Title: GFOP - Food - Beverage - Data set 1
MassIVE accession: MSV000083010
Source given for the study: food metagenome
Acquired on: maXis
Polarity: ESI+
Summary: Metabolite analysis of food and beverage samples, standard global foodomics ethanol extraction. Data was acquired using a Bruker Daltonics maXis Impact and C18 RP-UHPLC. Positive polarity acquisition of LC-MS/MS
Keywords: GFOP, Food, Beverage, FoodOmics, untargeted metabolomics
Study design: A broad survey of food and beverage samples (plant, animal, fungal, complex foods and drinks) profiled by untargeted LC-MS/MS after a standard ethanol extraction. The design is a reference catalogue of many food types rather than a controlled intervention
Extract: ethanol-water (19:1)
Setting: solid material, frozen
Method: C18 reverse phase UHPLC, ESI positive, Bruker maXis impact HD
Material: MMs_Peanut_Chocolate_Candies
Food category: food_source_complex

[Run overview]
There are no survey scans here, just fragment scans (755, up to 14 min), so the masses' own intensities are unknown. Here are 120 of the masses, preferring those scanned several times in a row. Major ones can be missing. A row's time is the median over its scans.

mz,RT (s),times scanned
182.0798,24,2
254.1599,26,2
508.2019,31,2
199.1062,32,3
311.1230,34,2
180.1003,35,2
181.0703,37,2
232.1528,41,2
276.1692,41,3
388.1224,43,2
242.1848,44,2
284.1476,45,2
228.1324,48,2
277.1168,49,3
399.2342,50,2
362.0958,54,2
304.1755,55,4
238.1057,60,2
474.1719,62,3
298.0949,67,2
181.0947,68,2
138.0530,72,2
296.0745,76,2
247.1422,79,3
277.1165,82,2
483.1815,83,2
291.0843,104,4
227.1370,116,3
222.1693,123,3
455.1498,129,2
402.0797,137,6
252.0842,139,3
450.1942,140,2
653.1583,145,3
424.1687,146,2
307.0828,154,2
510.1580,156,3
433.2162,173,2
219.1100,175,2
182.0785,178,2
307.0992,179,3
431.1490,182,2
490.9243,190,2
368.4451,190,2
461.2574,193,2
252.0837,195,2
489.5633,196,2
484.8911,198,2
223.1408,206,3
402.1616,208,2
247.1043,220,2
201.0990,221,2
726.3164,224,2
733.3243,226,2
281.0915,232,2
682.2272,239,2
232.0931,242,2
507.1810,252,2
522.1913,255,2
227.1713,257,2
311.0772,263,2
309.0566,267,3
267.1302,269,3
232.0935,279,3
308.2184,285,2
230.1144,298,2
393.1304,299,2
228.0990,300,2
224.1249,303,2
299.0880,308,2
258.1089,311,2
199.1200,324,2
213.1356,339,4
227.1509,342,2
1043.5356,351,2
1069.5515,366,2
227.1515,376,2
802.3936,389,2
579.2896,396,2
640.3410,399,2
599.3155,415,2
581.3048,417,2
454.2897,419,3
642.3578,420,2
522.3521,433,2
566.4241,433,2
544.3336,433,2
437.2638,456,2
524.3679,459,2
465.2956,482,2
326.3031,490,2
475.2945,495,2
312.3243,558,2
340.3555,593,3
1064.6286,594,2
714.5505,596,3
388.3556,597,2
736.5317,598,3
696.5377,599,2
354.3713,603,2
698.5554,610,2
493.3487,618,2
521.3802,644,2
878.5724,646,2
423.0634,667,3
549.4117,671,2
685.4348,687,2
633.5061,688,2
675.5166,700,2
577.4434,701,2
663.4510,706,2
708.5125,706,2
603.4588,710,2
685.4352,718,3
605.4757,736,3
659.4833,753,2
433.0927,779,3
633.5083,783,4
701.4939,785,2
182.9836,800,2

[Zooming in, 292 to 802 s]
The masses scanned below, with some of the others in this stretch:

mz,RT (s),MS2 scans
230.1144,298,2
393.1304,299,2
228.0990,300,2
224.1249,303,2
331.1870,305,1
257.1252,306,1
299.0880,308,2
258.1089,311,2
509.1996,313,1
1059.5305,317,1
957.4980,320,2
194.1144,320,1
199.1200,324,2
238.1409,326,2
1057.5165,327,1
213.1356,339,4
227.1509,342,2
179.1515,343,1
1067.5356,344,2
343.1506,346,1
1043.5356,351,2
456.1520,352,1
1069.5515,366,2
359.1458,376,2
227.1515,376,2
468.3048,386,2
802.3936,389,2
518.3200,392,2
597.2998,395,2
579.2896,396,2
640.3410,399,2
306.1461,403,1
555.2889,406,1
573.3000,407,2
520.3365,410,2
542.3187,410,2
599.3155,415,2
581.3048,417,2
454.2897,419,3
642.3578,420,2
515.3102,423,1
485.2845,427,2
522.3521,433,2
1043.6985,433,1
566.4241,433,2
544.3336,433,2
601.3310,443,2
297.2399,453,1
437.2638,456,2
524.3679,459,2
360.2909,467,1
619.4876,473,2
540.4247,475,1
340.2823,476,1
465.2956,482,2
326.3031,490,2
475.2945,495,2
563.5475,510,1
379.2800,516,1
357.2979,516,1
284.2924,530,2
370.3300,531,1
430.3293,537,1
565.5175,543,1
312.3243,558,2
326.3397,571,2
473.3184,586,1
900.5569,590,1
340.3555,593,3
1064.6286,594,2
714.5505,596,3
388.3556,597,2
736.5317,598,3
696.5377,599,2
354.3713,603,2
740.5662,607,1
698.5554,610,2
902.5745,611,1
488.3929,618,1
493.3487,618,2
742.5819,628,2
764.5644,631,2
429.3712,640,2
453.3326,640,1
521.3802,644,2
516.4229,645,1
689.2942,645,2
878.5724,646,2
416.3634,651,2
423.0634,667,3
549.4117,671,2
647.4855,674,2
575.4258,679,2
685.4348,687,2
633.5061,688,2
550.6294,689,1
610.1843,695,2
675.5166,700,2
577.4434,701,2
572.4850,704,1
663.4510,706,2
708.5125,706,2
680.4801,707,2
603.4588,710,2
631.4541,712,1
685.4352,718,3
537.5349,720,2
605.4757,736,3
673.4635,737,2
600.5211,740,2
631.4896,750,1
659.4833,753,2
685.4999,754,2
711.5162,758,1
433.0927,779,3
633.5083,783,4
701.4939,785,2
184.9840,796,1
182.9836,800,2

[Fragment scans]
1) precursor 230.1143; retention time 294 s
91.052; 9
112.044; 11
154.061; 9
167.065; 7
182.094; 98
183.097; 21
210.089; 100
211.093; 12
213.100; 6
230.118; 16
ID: Ion formula probably C14H16NO2+. A better scan would help confirm this. Some main peaks are unassigned, so the spectrum may be mixed.

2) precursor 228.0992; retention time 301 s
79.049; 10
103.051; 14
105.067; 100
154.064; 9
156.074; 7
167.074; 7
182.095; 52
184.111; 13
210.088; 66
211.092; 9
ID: C14H14NO2+; most likely C14H13NO2 as [M+H]+. No structure assigned. A better scan would help confirm this.
Peak formulas, by exact mass:
  210.088 C14H12NO+
  184.111 C13H14N+
  182.095 C13H12N+
  154.064 C11H8N+

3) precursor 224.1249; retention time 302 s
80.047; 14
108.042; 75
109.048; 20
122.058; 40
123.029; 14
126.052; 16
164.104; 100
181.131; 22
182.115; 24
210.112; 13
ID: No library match. No formula scored well. Mass differences fit C2H2O to 182.115, C2H4O2 to 164.104.

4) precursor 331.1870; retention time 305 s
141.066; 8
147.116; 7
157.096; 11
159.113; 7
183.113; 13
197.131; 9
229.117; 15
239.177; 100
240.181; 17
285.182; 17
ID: Ion formula probably C18H28NaO4+. A better scan would help confirm this.
Candidates for C18H28O4 [M+Na]+, with the chance of each:
  36% 2-(2-heptoxyethoxy)ethyl benzoate, CCCCCCCOCCOCCOC(=O)c1ccccc1
  64% other
Peak formulas, by exact mass:
  229.117 C13H18NaO2+
  197.131 C15H17+
  147.116 C11H15+

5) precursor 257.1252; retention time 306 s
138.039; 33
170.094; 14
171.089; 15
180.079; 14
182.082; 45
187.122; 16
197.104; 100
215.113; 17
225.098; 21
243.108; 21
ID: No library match. No formula scored well. Mass differences fit CH4O to 225.098, C2H2O to 215.113, C2H4O2 to 197.104. By mass alone: 170.094 C12H12N+.

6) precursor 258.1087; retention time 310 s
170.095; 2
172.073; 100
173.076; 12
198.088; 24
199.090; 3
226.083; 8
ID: Ion formula probably C15H16NO3+. A better scan would help confirm this. Some main peaks are unassigned, so the spectrum may be mixed.

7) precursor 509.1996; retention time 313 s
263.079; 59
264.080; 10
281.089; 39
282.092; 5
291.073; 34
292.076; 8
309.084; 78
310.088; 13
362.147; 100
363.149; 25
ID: C26H29N4O7+; most likely C26H28N4O7 as [M+H]+. No structure assigned.
Candidates for C26H28N4O7 [M+H]+, with the chance of each:
  11% CC(C)C(NC(=O)CN1C(=O)c2ccccc2N2C(=O)c3ccccc3C12)C(=O)NC(C(=O)O)C(C)O (in silico)
  3% CC(C)C(NC(=O)c1cc2c([nH]c3ccccc32)c(-c2ccc(CO)o2)n1)C(=O)NC(C(=O)O)C(C)O (in silico)
  86% other
Peak formulas, by exact mass:
  362.147 C21H20N3O3+
  309.084 C17H13N2O4+
  291.073 C17H11N2O3+
  281.089 C16H13N2O3+
  263.079 C16H11N2O2+

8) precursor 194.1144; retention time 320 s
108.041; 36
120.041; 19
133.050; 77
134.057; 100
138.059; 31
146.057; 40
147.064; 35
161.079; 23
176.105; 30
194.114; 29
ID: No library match. No formula scored well.

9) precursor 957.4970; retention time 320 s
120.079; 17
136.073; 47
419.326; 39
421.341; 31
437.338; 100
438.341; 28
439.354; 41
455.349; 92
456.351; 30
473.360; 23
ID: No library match. No formula scored well.

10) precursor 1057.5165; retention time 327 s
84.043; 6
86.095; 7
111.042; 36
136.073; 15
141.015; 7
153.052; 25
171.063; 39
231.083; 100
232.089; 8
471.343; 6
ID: C52H81O22+; most likely C52H80O22 as [M+H]+. No structure assigned.
Peak formulas, by exact mass:
  471.343 C30H47O4+
  231.083 C10H15O6+
  171.063 C8H11O4+
  153.052 C8H9O3+

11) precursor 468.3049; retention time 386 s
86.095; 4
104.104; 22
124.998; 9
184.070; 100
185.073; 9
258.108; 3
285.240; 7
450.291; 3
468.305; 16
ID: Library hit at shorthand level: LPC 14:0 | C22H46NO7P | [M+H]+. The spectrum gives chain length, not branching or attachment site.
Peak formulas, by exact mass:
  468.305 precursor
  450.291 C22H45NO6P+
  285.240 C17H33O3+
  258.108 C8H21NO6P+
  184.070 C5H15NO4P+
  124.998 C2H6O4P+
  86.095 C5H12N+

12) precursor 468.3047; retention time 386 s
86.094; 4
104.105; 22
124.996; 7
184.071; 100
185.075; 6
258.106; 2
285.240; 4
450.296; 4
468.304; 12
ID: [M+H]+ of LPC 14:0, C22H46NO7P (rule-based lipid annotation).
Peak formulas, by exact mass:
  468.304 precursor
  285.240 C17H33O3+
  184.071 C5H15NO4P+
  104.105 C5H14NO+

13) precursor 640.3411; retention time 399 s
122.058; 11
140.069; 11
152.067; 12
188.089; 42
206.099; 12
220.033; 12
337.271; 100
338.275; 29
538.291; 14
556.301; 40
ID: C29H55NO12P+; most likely C29H54NO12P as [M+H]+. No structure assigned. Likely class: Glycerophospholipids.
Candidates for C29H54NO12P [M+H]+, with the chance of each:
  44% CCCCCC=CCC=CCCCCCCCC(=O)OCC(O)COP(=O)(O)OCCNCC1(O)OCC(O)C(O)C1O
  27% CCCCCC=CCC=CCCCCCCCC(=O)OC(CO)COP(=O)(O)OCCNCC1(O)OCC(O)C(O)C1O
  6% Hexosyl LPE 18:2, CCCCCC=CCC=CCCCCCCCC(=O)OC(CO)COP(=O)(O)OCCNC1OC(CO)C(O)C(O)C1O
  23% other
Peak formulas, by exact mass:
  556.301 C28H47NO8P+
  337.271 C21H37O3+
  220.033 C7H11NO5P+
  188.089 C8H14NO4+
  140.069 C7H10NO2+
  122.058 C7H8NO+

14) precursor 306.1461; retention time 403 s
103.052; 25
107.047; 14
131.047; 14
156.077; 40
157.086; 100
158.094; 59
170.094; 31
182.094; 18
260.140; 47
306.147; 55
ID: C20H20NO2+; most likely C20H19NO2 as [M+H]+. No structure assigned.
Candidates for C20H19NO2 [M+H]+, with the chance of each:
  45% 2-(2-methyl-5-phenylpyrrol-1-yl)-3-phenylpropanoic acid, Cc1ccc(-c2ccccc2)n1C(Cc1ccccc1)C(=O)O
  55% other
Peak formulas, by exact mass:
  306.147 precursor
  260.140 C19H18N+
  182.094 C13H12N+
  158.094 C11H12N+
  157.086 C11H11N+•
  131.047 C9H7O+

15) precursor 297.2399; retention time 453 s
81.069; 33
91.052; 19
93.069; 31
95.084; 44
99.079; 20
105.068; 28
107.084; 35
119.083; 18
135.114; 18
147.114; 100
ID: Composition C18H33O3+; not identified further.
Peak formulas, by exact mass:
  147.114 C11H15+
  107.084 C8H11+
  105.068 C8H9+
  99.079 C6H11O+
  95.084 C7H11+
  93.069 C7H9+
  81.069 C6H9+

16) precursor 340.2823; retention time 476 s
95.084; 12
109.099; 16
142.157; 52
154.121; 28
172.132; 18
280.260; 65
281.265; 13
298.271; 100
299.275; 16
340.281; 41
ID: C20H38NO3+; most likely C20H37NO3 as [M+H]+. No structure assigned.
Peak formulas, by exact mass:
  340.281 precursor
  298.271 C18H36NO2+
  280.260 C18H34NO+
  172.132 C9H18NO2+
  154.121 C9H16NO+
  142.157 C9H20N+
  109.099 C8H13+
  95.084 C7H11+

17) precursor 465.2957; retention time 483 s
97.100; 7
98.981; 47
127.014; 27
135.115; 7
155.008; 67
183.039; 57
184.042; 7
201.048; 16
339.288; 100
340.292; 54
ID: C23H46O7P+; most likely C23H45O7P as [M+H]+. No structure assigned.
Candidates for C23H45O7P [M+H]+, with the chance of each:
  48% CCCCCCCCC=CCCCCCCCC(=O)OCC(O)COP(=O)(O)OCC
  19% CCCCCCCCC=CCCCCCCCC(=O)OCC(O)COP(=O)(OC)OC
  33% other
Peak formulas, by exact mass:
  339.288 C21H39O3+
  155.008 C3H8O5P+
  135.115 C10H15+
  127.014 C2H8O4P+
  97.100 C7H13+

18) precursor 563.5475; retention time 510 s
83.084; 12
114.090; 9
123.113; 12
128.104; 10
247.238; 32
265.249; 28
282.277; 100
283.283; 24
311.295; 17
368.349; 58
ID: Composition C36H71N2O2+; not identified further.
Peak formulas, by exact mass:
  368.349 C23H46NO2+
  282.277 C18H36NO+
  265.249 C18H33O+
  247.238 C18H31+
  114.090 C6H12NO+
  83.084 C6H11+

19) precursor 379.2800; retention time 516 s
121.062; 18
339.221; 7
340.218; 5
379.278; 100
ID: [M+Na]+ of MG 18:1, C21H40O4. Another ion of the same compound would help confirm this.
Peak formulas, by exact mass:
  379.278 precursor
  121.062 C6H10NaO+

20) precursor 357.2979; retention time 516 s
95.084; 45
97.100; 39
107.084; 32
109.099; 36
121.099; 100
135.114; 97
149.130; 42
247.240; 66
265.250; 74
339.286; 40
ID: Comes out with scan 19, and together they fit one molecule, C21H40O4, as [M+Na]+ there and [M+H]+ here. MG 18:1, C21H40O4, [M+H]+ (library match).
Peak formulas, by exact mass:
  339.286 C21H39O3+
  265.250 C18H33O+
  247.240 C18H31+
  121.099 C9H13+
  107.084 C8H11+
  97.100 C7H13+
  95.084 C7H11+

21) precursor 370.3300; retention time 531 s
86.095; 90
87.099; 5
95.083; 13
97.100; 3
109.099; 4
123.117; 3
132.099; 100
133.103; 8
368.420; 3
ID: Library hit: Leu-C16:0; C22H43NO3; [M+H]+; CCCCCCCCCCCCCCCC(=O)NC(CC(C)C)C(=O)O. Chain, branch and double-bond positions are not determined.
Peak formulas, by exact mass:
  97.100 C7H13+
  86.095 C5H12N+

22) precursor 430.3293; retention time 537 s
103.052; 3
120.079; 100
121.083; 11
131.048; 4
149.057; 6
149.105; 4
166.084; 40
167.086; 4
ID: C27H44NO3+; most likely C27H43NO3 as [M+H]+. No structure assigned.
Peak formulas, by exact mass:
  166.084 C9H12NO2+
  120.079 C8H10N+

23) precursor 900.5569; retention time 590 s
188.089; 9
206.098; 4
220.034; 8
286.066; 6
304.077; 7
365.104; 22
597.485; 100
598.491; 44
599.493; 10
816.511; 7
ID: C47H83NO13P+; most likely C47H82NO13P as [M+H]+. No structure assigned.
Peak formulas, by exact mass:
  816.511 C46H75NO9P+
  597.485 C39H65O4+
  286.066 C8H17NO8P+
  220.034 C7H11NO5P+
  188.089 C8H14NO4+

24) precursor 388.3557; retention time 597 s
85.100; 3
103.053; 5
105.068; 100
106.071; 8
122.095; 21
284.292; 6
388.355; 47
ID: Level 2: C26H45NO | [M+H]+ | CCCCCCCCCCCCCCCCCC(=O)NCCc1ccccc1 Branching and double-bond position are not determined by this spectrum.
Peak formulas, by exact mass:
  388.355 precursor
  284.292 C18H38NO+
  122.095 C8H12N+
  105.068 C8H9+
  103.053 C8H7+
  85.100 C6H13+

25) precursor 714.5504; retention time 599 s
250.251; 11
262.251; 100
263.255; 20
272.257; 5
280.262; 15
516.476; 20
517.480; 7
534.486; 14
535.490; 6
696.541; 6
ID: Tentatively the lipid HexCer 34:2;O3 (C40H75NO9, [M+H]+).
Peak formulas, by exact mass:
  534.486 C34H64NO3+
  516.476 C34H62NO2+
  280.262 C18H34NO+
  272.257 C16H34NO2+
  262.251 C18H32N+
  250.251 C17H32N+

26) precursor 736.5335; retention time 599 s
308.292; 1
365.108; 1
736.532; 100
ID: Appears at about the same time as scan 25, and the two masses fit one molecule, C40H75NO9, as [M+H]+ there and [M+Na]+ here. So this ion is probably C40H75NNaO9+.

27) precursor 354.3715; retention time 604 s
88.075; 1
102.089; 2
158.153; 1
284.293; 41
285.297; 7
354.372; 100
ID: C23H48NO+; most likely C23H47NO as [M+H]+. No structure assigned.
Peak formulas, by exact mass:
  354.372 precursor
  284.293 C18H38NO+

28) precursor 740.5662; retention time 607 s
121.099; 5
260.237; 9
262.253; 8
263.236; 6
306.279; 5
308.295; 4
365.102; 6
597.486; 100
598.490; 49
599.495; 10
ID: Composition C42H78NO9+; not identified further.
Peak formulas, by exact mass:
  597.486 C39H65O4+
  121.099 C9H13+

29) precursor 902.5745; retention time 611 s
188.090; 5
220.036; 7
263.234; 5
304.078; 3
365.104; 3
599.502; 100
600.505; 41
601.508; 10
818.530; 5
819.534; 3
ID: C47H85NO13P+; most likely C47H84NO13P as [M+H]+. No structure assigned.
Candidates for C47H84NO13P [M+H]+, with the chance of each:
  22% CCCCCC=CCC=CCCCCCCCC(=O)OCC(COP(=O)(O)OCCNCC1(O)OCC(O)C(O)C1O)OC(=O)CCCCCCCC=CCC=CCCCCC (in silico)
  78% other
Peak formulas, by exact mass:
  599.502 C39H67O4+
  263.234 C18H31O+
  188.090 C8H14NO4+

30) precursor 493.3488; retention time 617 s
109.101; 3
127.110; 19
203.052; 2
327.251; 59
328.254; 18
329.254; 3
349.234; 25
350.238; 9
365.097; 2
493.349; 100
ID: Ion formula probably C27H50NaO6+.
Peak formulas, by exact mass:
  493.349 precursor
  327.251 C19H35O4+
  127.110 C8H15O+
  109.101 C8H13+

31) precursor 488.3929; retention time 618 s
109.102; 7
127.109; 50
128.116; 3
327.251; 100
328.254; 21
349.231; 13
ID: C27H54NO6+; most likely C27H50O6 as [M+NH4]+. No structure assigned. A better scan would help confirm this.
Peak formulas, by exact mass:
  327.251 C19H35O4+

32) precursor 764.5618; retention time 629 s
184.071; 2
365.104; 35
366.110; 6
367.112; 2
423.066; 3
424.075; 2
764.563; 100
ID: Composition C42H79NNaO9+; not identified further. Another ion of the same compound would help confirm this.

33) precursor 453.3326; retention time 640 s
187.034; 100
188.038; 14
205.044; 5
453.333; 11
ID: Ion formula probably C28H46NaO3+.
Candidates for C28H46O3 [M+Na]+, with the chance of each:
  11% Cc1c(O)cc2c(c1C=O)OC(C)(CCCC(C)CCCC(C)CCCC(C)C)CC2
  10% Cc1cc(O)c(C=O)c2c1OC(C)(CCCC(C)CCCC(C)CCCC(C)C)CC2
  6% CC(=O)c1c(O)ccc2c1OC(C)(CCCC(C)CCCC(C)CCCC(C)C)CC2
  4% CC(=O)c1cc2c(cc1O)OC(C)(CCCC(C)CCCC(C)CCCC(C)C)CC2
  69% other
Peak formulas, by exact mass:
  453.333 precursor
  187.034 C9H8NaO3+

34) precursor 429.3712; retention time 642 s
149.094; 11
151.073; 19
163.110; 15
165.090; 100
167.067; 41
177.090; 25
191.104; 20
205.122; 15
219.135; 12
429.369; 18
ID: Ion formula probably C29H49O2+.
Peak formulas, by exact mass:
  429.369 precursor
  219.135 C14H19O2+
  205.122 C13H17O2+
  191.104 C12H15O2+
  177.090 C11H13O2+
  165.090 C10H13O2+
  163.110 C11H15O+
  151.073 C9H11O2+
  149.094 C10H13O+

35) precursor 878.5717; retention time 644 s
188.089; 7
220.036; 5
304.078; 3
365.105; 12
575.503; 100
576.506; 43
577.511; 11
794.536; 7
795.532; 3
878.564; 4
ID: Tentatively CCCCCC=CCC=CCCCCCCCC(=O)OC(COC(=O)CCCCCCCCCCCCCCC)COP(=O)(O)OCCNCC1(O)OCC(O)C(O)C1O or a related isomer (C45H84NO13P, [M+H]+).
Peak formulas, by exact mass:
  878.564 precursor
  188.089 C8H14NO4+

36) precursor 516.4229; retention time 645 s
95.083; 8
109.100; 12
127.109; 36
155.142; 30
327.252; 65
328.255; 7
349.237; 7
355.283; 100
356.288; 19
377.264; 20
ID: C29H58NO6+; most likely C29H54O6 as [M+NH4]+. No structure assigned. Likely class: Glycerolipids.
Peak formulas, by exact mass:
  355.283 C21H39O4+
  327.252 C19H35O4+
  155.142 C10H19O+
  109.100 C8H13+

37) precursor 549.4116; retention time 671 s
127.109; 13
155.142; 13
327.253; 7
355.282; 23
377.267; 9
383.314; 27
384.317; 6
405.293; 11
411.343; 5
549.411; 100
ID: C31H58NaO6+; most likely C31H58O6 as [M+Na]+. No structure assigned.
Peak formulas, by exact mass:
  549.411 precursor
  405.293 C23H42NaO4+
  383.314 C23H43O4+
  355.282 C21H39O4+
  155.142 C10H19O+
  127.109 C8H15O+

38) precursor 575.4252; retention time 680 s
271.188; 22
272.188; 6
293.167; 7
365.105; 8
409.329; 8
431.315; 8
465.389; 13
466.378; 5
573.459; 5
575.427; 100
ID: Ion formula probably C33H60NaO6+.
Peak formulas, by exact mass:
  575.427 precursor
  466.378 C32H50O2+•
  409.329 C25H45O4+
  271.188 C15H27O4+

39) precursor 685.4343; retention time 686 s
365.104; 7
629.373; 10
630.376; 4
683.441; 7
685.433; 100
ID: Ion formula probably C42H63NaO4P+. Another ion of the same compound would help confirm this.

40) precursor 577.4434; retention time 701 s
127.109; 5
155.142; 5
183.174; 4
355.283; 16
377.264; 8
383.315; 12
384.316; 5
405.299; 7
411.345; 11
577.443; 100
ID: C33H62NaO6+; most likely C33H62O6 as [M+Na]+. No structure assigned.
Peak formulas, by exact mass:
  577.443 precursor
  411.345 C25H47O4+
  377.264 C21H38NaO4+
  355.283 C21H39O4+
  183.174 C12H23O+
  155.142 C10H19O+

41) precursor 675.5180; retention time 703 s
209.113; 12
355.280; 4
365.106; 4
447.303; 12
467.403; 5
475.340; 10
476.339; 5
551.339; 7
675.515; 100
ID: Ion formula probably C39H72NaO7+.
Peak formulas, by exact mass:
  675.515 precursor
  447.303 C25H44NaO5+
  209.113 C10H18NaO3+

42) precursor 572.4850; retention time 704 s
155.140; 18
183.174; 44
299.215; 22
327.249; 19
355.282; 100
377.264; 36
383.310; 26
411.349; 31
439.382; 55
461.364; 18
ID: Comes out with scan 40, and together they fit one molecule, C33H62O6, as [M+Na]+ there and [M+NH4]+ here. Lipid: TG 30:0 (C33H62O6, [M+NH4]+).
Peak formulas, by exact mass:
  383.310 C23H43O4+
  355.282 C21H39O4+
  327.249 C19H35O4+

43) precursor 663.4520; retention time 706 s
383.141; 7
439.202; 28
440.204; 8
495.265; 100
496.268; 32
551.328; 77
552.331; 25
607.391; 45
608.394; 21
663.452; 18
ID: Composition C42H64O4P+; not identified further.

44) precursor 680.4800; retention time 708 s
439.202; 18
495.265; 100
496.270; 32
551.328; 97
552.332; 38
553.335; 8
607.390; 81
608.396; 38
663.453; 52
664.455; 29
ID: Likely Tris(2,4-di-tert-butylphenyl)phosphate, CC(C)(C)c1ccc(OP(=O)(Oc2ccc(C(C)(C)C)cc2C(C)(C)C)Oc2ccc(C(C)(C)C)cc2C(C)(C)C)c(C(C)(C)C)c1 (C42H63O4P, [M+NH4]+).

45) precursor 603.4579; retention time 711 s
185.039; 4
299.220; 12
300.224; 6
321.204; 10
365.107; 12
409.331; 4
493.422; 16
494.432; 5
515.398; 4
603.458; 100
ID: Composition C35H64NaO6+; not identified further. A better scan would help confirm this.

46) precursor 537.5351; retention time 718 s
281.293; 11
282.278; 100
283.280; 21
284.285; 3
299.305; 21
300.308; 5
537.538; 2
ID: Tentatively N-[2-(hexadecanoylamino)ethyl]hexadecanamide, CCCCCCCCCCCCCCCC(=O)NCCNC(=O)CCCCCCCCCCCCCCC or a related isomer (C34H68N2O2, [M+H]+).
Peak formulas, by exact mass:
  299.305 C18H39N2O+
  282.278 C18H36NO+
  281.293 C18H37N2+

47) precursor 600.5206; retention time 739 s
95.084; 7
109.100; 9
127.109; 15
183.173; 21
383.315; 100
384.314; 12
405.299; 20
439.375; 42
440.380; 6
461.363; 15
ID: C35H70NO6+; most likely C35H66O6 as [M+NH4]+. No structure assigned. Likely class: Glycerolipids.
Peak formulas, by exact mass:
  439.375 C27H51O4+
  383.315 C23H43O4+
  183.173 C12H23O+
  109.100 C8H13+
  95.084 C7H11+

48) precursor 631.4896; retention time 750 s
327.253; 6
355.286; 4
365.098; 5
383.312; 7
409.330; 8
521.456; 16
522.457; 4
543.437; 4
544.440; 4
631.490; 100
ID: Ion formula probably C37H68NaO6+. A better scan would help confirm this.

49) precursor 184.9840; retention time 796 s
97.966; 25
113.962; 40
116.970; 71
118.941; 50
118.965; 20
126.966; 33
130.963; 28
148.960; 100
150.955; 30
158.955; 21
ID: Reads as inorganic or metal-containing ion.

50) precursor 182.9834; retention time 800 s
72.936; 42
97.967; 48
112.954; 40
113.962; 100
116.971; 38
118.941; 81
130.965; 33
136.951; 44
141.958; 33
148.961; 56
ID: Reads as inorganic or metal-containing ion.

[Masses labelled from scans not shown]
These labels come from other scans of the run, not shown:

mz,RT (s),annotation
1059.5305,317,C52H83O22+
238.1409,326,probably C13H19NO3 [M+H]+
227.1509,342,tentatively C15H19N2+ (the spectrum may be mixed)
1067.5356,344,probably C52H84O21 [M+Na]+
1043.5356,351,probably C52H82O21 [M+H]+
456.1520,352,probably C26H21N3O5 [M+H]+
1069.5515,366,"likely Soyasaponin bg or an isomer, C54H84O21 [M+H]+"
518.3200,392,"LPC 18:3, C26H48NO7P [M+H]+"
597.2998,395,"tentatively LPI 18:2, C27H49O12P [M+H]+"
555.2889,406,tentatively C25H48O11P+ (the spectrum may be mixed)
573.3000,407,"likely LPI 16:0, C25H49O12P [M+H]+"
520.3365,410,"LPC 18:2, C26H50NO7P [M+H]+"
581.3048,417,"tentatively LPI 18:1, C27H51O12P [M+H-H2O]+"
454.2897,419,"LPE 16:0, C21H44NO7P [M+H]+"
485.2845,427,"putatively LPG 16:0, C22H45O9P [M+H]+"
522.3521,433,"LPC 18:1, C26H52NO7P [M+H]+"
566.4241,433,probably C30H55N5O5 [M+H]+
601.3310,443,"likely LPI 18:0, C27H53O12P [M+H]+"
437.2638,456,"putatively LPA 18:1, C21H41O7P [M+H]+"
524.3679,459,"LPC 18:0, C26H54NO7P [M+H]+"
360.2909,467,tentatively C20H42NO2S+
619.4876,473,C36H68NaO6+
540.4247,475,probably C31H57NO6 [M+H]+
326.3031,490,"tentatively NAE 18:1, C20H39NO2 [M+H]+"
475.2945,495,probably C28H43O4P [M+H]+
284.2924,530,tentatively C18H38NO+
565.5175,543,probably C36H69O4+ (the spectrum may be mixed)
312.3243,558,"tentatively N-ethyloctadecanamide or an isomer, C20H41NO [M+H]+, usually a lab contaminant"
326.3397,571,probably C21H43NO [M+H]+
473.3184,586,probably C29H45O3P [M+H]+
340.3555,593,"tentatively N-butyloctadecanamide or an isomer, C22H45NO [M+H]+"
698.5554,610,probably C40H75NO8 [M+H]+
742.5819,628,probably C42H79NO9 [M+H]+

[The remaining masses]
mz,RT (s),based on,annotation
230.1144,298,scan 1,tentatively C14H16NO2+ (the spectrum may be mixed)
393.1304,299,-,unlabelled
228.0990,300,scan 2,probably C14H13NO2 [M+H]+
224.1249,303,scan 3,unlabelled
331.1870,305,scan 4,tentatively C18H28NaO4+
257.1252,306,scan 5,unlabelled
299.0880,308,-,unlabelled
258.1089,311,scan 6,tentatively C15H16NO3+ (the spectrum may be mixed)
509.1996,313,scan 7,probably C26H28N4O7 [M+H]+
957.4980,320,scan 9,unlabelled
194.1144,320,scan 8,unlabelled
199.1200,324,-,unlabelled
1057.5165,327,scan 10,probably C52H80O22 [M+H]+
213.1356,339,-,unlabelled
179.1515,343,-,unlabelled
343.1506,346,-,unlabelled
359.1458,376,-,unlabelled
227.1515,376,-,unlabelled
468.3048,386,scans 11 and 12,"putatively LPC 14:0, C22H46NO7P [M+H]+"
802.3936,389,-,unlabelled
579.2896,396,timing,probably [M+H-H2O]+ of the molecule that gives 597.2998 (tentatively LPI 18:2)
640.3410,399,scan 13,probably C29H54NO12P [M+H]+
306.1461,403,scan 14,probably C20H19NO2 [M+H]+
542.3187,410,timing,probably [M+Na]+ of the molecule that gives 520.3365 (LPC 18:2)
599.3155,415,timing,probably [M+H]+ of the molecule that gives 581.3048 (tentatively LPI 18:1)
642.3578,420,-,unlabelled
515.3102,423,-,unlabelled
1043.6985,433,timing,probably [2M+H]+ of the molecule that gives 522.3521 (LPC 18:1)
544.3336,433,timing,probably [M+Na]+ of the molecule that gives 522.3521 (LPC 18:1)
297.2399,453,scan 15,C18H33O3+
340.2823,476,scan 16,probably C20H37NO3 [M+H]+
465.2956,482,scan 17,probably C23H45O7P [M+H]+
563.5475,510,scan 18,C36H71N2O2+
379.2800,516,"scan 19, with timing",probably [M+Na]+ of the molecule that gives 357.2979 (putatively MG 18:1)
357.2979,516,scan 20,"putatively MG 18:1, C21H40O4 [M+H]+"
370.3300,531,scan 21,"putatively Leu-C16:0 or an isomer, C22H43NO3 [M+H]+"
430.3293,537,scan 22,probably C27H43NO3 [M+H]+
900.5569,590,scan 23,probably C47H82NO13P [M+H]+
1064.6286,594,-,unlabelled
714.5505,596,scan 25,"tentatively HexCer 34:2;O3, C40H75NO9 [M+H]+"
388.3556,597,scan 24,"putatively CCCCCCCCCCCCCCCCCC(=O)NCCc1ccccc1 or an isomer, C26H45NO [M+H]+"
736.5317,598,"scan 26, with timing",probably [M+Na]+ of the molecule that gives 714.5505 (tentatively HexCer 34:2;O3)
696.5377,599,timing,probably [M+H-H2O]+ of the molecule that gives 714.5505 (tentatively HexCer 34:2;O3)
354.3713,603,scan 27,probably C23H47NO [M+H]+
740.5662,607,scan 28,C42H78NO9+
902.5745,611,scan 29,probably C47H84NO13P [M+H]+
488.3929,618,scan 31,probably C27H50O6 [M+NH4]+
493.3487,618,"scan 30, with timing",probably [M+Na]+ of the molecule that gives 488.3929 (C27H50O6)
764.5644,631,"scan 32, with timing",probably [M+Na]+ of the molecule that gives 742.5819 (C42H79NO9)
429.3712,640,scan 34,tentatively C29H49O2+
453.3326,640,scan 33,tentatively C28H46NaO3+
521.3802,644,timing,probably [M+Na]+ of the molecule that gives 516.4229 (C29H54O6)
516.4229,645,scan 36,probably C29H54O6 [M+NH4]+
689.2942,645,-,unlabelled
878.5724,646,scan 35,"tentatively CCCCCC=CCC=CCCCCCCCC(=O)OC(COC(=O)CCCCCCCCCCCCCCC)COP(=O)(O)OCCNCC1(O)OCC(O)C(O)C1O or an isomer, C45H84NO13P [M+H]+"
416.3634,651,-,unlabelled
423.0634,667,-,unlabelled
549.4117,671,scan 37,probably C31H58O6 [M+Na]+
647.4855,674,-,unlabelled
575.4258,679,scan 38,tentatively C33H60NaO6+
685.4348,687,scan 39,tentatively C42H63NaO4P+
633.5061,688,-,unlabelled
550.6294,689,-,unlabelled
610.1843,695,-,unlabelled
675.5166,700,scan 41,tentatively C39H72NaO7+
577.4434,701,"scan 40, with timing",probably [M+Na]+ of the molecule that gives 572.4850 (TG 30:0)
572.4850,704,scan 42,"TG 30:0, C33H62O6 [M+NH4]+"
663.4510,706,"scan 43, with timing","probably [M+H]+ of the molecule that gives 680.4801 (likely Tris(2,4-di-tert-butylphenyl)phosphate), usually a lab contaminant"
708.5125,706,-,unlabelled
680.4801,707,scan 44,"likely Tris(2,4-di-tert-butylphenyl)phosphate, C42H63O4P [M+NH4]+, usually a lab contaminant"
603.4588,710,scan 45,probably C35H64NaO6+
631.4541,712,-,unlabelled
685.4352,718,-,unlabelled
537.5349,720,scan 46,"tentatively N-[2-(hexadecanoylamino)ethyl]hexadecanamide or an isomer, C34H68N2O2 [M+H]+, usually a lab contaminant"
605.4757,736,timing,probably [M+Na]+ of the molecule that gives 600.5211 (C35H66O6)
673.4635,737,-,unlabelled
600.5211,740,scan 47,probably C35H66O6 [M+NH4]+
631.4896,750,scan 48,tentatively C37H68NaO6+
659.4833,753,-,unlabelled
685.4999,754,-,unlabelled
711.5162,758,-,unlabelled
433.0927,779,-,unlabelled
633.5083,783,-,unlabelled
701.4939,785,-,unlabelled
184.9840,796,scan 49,probably an inorganic or metal-containing ion
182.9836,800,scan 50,probably an inorganic or metal-containing ion

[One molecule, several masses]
- At 395 s, 2 masses probably come from one molecule, tentatively LPI 18:2 (C27H49O12P): 597.2998 [M+H]+ and 579.2896 [M+H-H2O]+.
- At 410 s, 2 masses probably come from one molecule, LPC 18:2 (C26H50NO7P): 520.3365 [M+H]+ and 542.3187 [M+Na]+.
- At 417 s, 2 masses probably come from one molecule, tentatively LPI 18:1 (C27H51O12P): 581.3048 [M+H-H2O]+ and 599.3155 [M+H]+.
- At 433 s, 3 masses probably come from one molecule, LPC 18:1 (C26H52NO7P): 522.3521 [M+H]+, 544.3336 [M+Na]+ and 1043.6985 [2M+H]+.
- At 516 s, 2 masses probably come from one molecule, putatively MG 18:1 (C21H40O4): 357.2979 [M+H]+ and 379.2800 [M+Na]+.
- At 596 s, 3 masses probably come from one molecule, tentatively HexCer 34:2;O3 (C40H75NO9): 714.5505 [M+H]+, 736.5317 [M+Na]+ and 696.5377 [M+H-H2O]+.
- At 618 s, 2 masses probably come from one molecule, C27H50O6: 488.3929 [M+NH4]+ and 493.3487 [M+Na]+.
- At 628 s, 2 masses probably come from one molecule, C42H79NO9: 742.5819 [M+H]+ and 764.5644 [M+Na]+.
- At 645 s, 2 masses probably come from one molecule, C29H54O6: 516.4229 [M+NH4]+ and 521.3802 [M+Na]+.
- At 704 s, 2 masses probably come from one molecule, TG 30:0 (C33H62O6): 572.4850 [M+NH4]+ and 577.4434 [M+Na]+.
- At 707 s, 2 masses probably come from one molecule, likely Tris(2,4-di-tert-butylphenyl)phosphate (C42H63O4P), usually a lab contaminant: 680.4801 [M+NH4]+ and 663.4510 [M+H]+.
- At 740 s, 2 masses probably come from one molecule, C35H66O6: 600.5211 [M+NH4]+ and 605.4757 [M+Na]+.